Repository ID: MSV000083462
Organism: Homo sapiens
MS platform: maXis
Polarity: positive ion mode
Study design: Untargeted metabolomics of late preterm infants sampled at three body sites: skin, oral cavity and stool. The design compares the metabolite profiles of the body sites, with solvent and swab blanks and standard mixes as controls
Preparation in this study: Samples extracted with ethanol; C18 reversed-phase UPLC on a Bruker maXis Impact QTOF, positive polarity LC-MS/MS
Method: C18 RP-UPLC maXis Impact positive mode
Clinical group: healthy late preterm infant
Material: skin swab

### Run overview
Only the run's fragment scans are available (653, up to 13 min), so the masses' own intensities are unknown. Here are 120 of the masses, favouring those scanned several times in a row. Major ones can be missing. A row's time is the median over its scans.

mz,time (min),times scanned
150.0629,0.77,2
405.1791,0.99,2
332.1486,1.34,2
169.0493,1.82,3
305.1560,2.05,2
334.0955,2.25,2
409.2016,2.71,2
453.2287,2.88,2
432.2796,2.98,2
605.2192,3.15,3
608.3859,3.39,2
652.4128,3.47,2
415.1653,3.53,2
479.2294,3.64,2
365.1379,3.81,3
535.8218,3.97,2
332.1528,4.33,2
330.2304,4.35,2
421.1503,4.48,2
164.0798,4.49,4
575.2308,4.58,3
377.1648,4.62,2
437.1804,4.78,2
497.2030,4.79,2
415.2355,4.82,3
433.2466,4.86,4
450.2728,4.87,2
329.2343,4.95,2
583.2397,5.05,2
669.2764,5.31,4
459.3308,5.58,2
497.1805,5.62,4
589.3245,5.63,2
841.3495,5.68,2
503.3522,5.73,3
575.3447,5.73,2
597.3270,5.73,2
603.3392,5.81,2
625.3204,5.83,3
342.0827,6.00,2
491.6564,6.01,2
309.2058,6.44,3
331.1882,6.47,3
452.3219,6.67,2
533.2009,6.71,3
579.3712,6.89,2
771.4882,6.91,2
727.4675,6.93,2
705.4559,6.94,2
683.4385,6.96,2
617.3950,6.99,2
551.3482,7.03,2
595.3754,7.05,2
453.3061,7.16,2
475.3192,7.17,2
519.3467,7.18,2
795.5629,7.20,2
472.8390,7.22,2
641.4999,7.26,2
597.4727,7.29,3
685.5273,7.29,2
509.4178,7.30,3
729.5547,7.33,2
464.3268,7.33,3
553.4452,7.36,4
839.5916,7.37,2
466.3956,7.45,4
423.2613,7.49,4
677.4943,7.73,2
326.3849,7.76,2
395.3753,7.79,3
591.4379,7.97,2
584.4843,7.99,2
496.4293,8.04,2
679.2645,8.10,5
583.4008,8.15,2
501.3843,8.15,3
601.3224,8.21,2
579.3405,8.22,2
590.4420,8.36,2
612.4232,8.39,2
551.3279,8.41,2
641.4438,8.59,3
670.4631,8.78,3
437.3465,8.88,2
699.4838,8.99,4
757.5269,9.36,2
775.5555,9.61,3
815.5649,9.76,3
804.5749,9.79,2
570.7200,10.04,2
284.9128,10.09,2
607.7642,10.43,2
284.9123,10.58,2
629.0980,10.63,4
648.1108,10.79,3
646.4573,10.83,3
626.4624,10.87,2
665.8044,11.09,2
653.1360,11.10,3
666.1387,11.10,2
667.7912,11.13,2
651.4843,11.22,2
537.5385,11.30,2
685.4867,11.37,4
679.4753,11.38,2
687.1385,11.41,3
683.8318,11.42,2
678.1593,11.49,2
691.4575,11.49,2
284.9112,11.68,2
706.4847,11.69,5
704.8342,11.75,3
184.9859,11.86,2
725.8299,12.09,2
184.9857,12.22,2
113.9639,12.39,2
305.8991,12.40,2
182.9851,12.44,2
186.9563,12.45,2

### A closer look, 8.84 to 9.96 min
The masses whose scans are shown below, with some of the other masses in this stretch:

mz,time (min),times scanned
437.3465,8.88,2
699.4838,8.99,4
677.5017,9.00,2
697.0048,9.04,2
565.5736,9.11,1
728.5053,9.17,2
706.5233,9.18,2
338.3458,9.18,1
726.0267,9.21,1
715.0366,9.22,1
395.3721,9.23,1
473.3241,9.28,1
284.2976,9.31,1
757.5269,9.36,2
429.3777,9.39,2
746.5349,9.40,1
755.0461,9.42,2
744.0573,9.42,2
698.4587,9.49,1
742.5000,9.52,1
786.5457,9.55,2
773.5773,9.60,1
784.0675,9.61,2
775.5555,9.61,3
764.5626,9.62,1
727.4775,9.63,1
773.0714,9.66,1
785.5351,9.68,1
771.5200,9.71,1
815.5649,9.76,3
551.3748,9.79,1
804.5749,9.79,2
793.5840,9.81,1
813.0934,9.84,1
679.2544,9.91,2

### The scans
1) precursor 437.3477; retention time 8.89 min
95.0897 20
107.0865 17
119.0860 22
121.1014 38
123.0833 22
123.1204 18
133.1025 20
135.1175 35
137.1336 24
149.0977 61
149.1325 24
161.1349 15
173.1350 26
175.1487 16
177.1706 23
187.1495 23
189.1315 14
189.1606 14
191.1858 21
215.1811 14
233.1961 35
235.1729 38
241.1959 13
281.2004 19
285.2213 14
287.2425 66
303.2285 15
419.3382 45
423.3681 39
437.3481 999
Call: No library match. Tentative formulas, best first: C24H45N4O3+, score 0.27. Losses from the precursor: H2O to 419.3382. By mass alone: 137.1336 C10H17+, 107.0865 C8H11+.

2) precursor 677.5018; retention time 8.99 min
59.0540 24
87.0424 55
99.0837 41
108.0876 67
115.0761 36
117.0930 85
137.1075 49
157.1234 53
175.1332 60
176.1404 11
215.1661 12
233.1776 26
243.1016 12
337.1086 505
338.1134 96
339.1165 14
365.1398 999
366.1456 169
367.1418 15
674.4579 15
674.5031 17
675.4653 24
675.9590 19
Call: Best ion formula, uncertain: C37H70N2NaO7+. This scan alone may not settle the call.

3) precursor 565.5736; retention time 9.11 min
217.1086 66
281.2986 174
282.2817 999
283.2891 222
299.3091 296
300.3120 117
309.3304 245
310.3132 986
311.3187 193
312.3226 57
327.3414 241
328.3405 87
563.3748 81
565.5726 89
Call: Likely N-[2-(hexadecanoylamino)ethyl]octadecanamide, CCCCCCCCCCCCCCCCCC(=O)NCCNC(=O)CCCCCCCCCCCCCCC or a close isomer (C36H72N2O2, [M+H]+). Likely class: Fatty Acyls.
Peak assignments:
281.2986 C18H37N2+
282.2817 C18H36NO+
299.3091 C18H39N2O+
309.3304 C20H41N2+
310.3132 C20H40NO+
327.3414 C20H43N2O+
565.5726 C36H73N2O2+ precursor

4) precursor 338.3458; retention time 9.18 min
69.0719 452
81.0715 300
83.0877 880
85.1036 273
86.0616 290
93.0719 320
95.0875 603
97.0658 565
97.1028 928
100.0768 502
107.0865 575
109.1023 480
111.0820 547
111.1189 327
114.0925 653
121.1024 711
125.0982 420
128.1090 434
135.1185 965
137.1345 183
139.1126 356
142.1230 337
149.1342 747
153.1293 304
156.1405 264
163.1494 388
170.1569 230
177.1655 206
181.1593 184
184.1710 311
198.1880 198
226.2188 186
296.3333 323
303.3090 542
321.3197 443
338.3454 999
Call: A weak lead: FA 22:1 amide, C22H43NO, [M+H]+.
Peak assignments:
69.0719 C5H9+
81.0715 C6H9+
86.0616 C4H8NO+
93.0719 C7H9+
95.0875 C7H11+
97.0658 C6H9O+
97.1028 C7H13+
100.0768 C5H10NO+
107.0865 C8H11+
109.1023 C8H13+
111.0820 C7H11O+
111.1189 C8H15+
114.0925 C6H12NO+
121.1024 C9H13+
125.0982 C8H13O+
128.1090 C7H14NO+
135.1185 C10H15+
137.1345 C10H17+
139.1126 C9H15O+
142.1230 C8H16NO+
149.1342 C11H17+
153.1293 C10H17O+
156.1405 C9H18NO+
163.1494 C12H19+
177.1655 C13H21+
181.1593 C12H21O+
184.1710 C11H22NO+
198.1880 C12H24NO+
226.2188 C14H28NO+
296.3333 C20H42N+
338.3454 C22H44NO+ precursor

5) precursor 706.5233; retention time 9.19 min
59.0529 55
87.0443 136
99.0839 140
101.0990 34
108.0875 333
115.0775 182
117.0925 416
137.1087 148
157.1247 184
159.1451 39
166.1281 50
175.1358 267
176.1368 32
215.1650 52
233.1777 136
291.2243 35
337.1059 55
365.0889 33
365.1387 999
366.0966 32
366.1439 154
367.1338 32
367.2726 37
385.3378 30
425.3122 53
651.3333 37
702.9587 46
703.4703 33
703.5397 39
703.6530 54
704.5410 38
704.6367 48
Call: Best ion formula, uncertain: C41H73NO6P+. Another ion of the same compound would help confirm this.

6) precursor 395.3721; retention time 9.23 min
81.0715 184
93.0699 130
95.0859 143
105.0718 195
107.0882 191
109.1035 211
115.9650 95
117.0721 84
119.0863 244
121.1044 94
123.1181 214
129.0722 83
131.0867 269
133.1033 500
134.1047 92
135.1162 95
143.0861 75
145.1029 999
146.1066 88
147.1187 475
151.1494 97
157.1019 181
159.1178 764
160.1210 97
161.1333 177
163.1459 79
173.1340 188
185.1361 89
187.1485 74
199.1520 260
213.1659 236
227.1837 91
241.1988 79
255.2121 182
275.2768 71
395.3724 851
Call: Best ion formula, uncertain: C29H47+. This scan alone may not settle the call.
Ranked candidates:
0.13 Ikshusterol, CCC(CCC(C)C1CCC2C3C(O)C=C4CC(O)CCC4(C)C3CCC12C)C(C)C as [M+H-2H2O]+
0.03 Stigmast-4-ene-3,6-diol, CCC(CCC(C)C1CCC2C3CC(O)C4=CC(O)CCC4(C)C3CCC12C)C(C)C as [M+H-2H2O]+
0.03 CCC(CCC(C)C1CCC2C3C=CC4=CC=CCC4(C)C3CCC12C)C(C)C as [M+H]+
0.81 not listed
Peak assignments:
81.0715 C6H9+
93.0699 C7H9+
95.0859 C7H11+
105.0718 C8H9+
119.0863 C9H11+
123.1181 C9H15+
131.0867 C10H11+
133.1033 C10H13+
135.1162 C10H15+
143.0861 C11H11+
145.1029 C11H13+
147.1187 C11H15+
151.1494 C11H19+
157.1019 C12H13+
159.1178 C12H15+
161.1333 C12H17+
173.1340 C13H17+
187.1485 C14H19+
213.1659 C16H21+
255.2121 C19H27+
275.2768 C20H35+
395.3724 C29H47+ precursor

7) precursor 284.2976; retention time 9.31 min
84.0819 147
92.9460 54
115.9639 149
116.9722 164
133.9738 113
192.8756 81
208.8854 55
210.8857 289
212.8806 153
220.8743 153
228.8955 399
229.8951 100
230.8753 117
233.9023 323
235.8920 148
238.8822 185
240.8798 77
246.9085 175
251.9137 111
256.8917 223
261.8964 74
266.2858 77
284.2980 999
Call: Likely inorganic or metal-containing ion.

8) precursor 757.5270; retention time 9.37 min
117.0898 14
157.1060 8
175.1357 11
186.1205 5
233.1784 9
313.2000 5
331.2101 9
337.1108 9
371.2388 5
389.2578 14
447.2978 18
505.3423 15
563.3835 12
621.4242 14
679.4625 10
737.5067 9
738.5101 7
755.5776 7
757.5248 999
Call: Best ion formula, uncertain: C42H75N2NaO6P+. Another ion of the same compound would help confirm this.
Peak assignments:
117.0898 C6H13O2+
757.5248 C42H75N2NaO6P+ precursor

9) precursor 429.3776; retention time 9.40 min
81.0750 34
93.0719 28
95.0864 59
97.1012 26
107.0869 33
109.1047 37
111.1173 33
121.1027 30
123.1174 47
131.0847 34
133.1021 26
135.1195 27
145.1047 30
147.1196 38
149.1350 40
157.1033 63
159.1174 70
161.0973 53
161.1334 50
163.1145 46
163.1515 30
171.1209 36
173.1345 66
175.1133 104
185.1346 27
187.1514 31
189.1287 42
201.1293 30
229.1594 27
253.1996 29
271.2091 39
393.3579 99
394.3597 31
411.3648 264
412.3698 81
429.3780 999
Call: [M+H]+ of C29H48O2; a weak lead is CCC(CCC(C)C1CCC2C3C(=O)C=C4CC(O)CCC4(C)C3CCC12C)C(C)C or something close to it.
Ranked candidates for C29H48O2 [M+H]+:
0.34 CCC(CCC(C)C1CCC2C3C(=O)C=C4CC(O)CCC4(C)C3CCC12C)C(C)C
0.08 CCC(CCC(C)C1CCC2C3C(C=O)=C4CC(O)CCC4(C)C3CCC12C)C(C)C
0.04 Stigmastane-3,6-dione, CCC(CCC(C)C1CCC2C3CC(=O)C4CC(=O)CCC4(C)C3CCC12C)C(C)C
0.54 not listed
Peak assignments:
93.0719 C7H9+
95.0864 C7H11+
97.1012 C7H13+
107.0869 C8H11+
111.1173 C8H15+
121.1027 C9H13+
123.1174 C9H15+
131.0847 C10H11+
133.1021 C10H13+
157.1033 C12H13+
159.1174 C12H15+
161.0973 C11H13O+
161.1334 C12H17+
173.1345 C13H17+
175.1133 C12H15O+
185.1346 C14H17+
189.1287 C13H17O+
201.1293 C14H17O+
229.1594 C16H21O+
271.2091 C19H27O+
411.3648 C29H47O+
429.3780 C29H49O2+ precursor

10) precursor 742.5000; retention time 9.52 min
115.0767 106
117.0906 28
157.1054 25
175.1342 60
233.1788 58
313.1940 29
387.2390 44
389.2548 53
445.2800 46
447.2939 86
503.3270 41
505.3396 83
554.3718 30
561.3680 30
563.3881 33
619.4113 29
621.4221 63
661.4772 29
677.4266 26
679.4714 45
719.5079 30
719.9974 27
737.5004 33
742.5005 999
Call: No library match. Tentative formulas, best first: C40H73NO9P+, score 0.29.

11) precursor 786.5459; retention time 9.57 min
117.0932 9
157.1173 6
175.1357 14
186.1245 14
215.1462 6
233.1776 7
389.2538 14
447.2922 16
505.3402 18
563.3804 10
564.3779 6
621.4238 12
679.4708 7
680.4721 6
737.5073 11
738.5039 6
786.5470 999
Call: Likely the lipid PC O-36:6 (C44H78NO7P, [M+Na]+). Another ion of the same compound would help confirm this.
Peak assignments:
186.1245 C11H17NNa+
786.5470 C44H78NNaO7P+ precursor

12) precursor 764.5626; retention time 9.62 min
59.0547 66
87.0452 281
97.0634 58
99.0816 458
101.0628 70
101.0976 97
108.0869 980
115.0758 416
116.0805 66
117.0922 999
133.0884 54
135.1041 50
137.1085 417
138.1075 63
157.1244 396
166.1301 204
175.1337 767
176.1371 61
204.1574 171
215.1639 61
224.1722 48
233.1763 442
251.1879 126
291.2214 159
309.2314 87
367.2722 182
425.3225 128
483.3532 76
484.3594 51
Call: Appears at about the same time as scan 11, and the two masses fit one molecule, C44H78NO7P, as [M+Na]+ there and [M+H]+ here. Likely the lipid PC O-36:6 (C44H78NO7P, [M+H]+). This scan alone may not settle the call.
Peak assignments:
87.0452 C4H7O2+
97.0634 C6H9O+
99.0816 C6H11O+
101.0976 C6H13O+
115.0758 C6H11O2+
117.0922 C6H13O2+
157.1244 C9H17O2+
175.1337 C9H19O3+
204.1574 C10H22NO3+
215.1639 C12H23O3+
233.1763 C12H25O4+
483.3532 C31H47O4+

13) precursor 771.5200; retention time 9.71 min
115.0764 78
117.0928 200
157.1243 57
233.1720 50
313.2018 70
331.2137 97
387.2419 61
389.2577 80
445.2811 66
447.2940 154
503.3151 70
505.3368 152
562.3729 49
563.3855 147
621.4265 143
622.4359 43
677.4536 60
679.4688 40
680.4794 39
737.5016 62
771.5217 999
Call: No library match. Formula: undetermined. By mass alone: 157.1243 C9H17O2+, 117.0928 C6H13O2+.

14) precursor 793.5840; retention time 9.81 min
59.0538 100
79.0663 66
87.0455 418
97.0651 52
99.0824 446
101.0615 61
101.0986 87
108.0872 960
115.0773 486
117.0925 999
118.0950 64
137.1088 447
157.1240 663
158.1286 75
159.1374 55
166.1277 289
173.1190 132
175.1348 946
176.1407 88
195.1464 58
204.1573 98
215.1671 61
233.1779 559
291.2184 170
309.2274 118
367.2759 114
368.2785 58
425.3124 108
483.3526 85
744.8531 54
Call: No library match. Formula: undetermined. By mass alone: 137.1088 C8H13N2+, 115.0773 C6H11O2+, 101.0615 C5H9O2+, 99.0824 C6H11O+, 87.0455 C4H7O2+.

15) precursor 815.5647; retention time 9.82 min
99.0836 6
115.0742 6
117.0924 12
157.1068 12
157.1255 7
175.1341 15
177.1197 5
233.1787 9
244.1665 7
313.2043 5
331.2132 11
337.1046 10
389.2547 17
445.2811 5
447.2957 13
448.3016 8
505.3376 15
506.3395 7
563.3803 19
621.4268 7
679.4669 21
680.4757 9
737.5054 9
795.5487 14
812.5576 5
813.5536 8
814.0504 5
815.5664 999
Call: Best ion formula, uncertain: C46H81NaO8P+. Another ion of the same compound would help confirm this.
Peak assignments:
115.0742 C6H11O2+
117.0924 C6H13O2+
175.1341 C9H19O3+
505.3376 C28H51NaO4P+
737.5054 C40H75NaO8P+
815.5664 C46H81NaO8P+ precursor

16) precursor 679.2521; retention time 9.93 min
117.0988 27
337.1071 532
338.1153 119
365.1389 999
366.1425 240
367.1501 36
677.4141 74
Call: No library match. Tentative formulas, best first: C40H39O10+, score 0.09.

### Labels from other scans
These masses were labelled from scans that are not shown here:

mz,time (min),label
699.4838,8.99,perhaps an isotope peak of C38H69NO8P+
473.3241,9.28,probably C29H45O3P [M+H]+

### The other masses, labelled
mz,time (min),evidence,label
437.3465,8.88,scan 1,unknown
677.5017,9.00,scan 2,tentatively C37H70N2NaO7+
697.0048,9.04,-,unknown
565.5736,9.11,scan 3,"likely N-[2-(hexadecanoylamino)ethyl]octadecanamide or an isomer, C36H72N2O2 [M+H]+, usually a lab contaminant"
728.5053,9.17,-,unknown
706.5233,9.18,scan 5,tentatively C41H73NO6P+
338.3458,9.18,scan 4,"tentatively FA 22:1 amide, C22H43NO [M+H]+, usually a lab contaminant"
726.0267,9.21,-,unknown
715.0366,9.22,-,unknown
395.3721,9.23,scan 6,tentatively C29H47+
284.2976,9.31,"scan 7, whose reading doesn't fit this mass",unknown
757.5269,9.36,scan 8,tentatively C42H75N2NaO6P+
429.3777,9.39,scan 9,"tentatively CCC(CCC(C)C1CCC2C3C(=O)C=C4CC(O)CCC4(C)C3CCC12C)C(C)C or an isomer, C29H48O2 [M+H]+"
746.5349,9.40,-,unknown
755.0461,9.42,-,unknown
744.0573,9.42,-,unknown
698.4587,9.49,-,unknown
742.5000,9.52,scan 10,unknown
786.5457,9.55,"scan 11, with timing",probably [M+Na]+ of the molecule that gives 764.5626 (likely PC O-36:6)
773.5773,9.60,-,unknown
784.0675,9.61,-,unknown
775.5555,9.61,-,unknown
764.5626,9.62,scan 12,"likely PC O-36:6, C44H78NO7P [M+H]+"
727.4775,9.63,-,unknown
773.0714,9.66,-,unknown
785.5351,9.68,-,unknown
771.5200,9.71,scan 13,unknown
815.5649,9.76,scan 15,tentatively C46H81NaO8P+
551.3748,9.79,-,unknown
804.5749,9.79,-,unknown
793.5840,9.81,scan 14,unknown
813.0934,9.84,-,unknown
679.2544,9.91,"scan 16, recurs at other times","unknown (perhaps background, or a peak's tail)"

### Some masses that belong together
- At 9.62 min, 2 masses probably come from one molecule, likely PC O-36:6 (C44H78NO7P): 764.5626 [M+H]+ and 786.5457 [M+Na]+.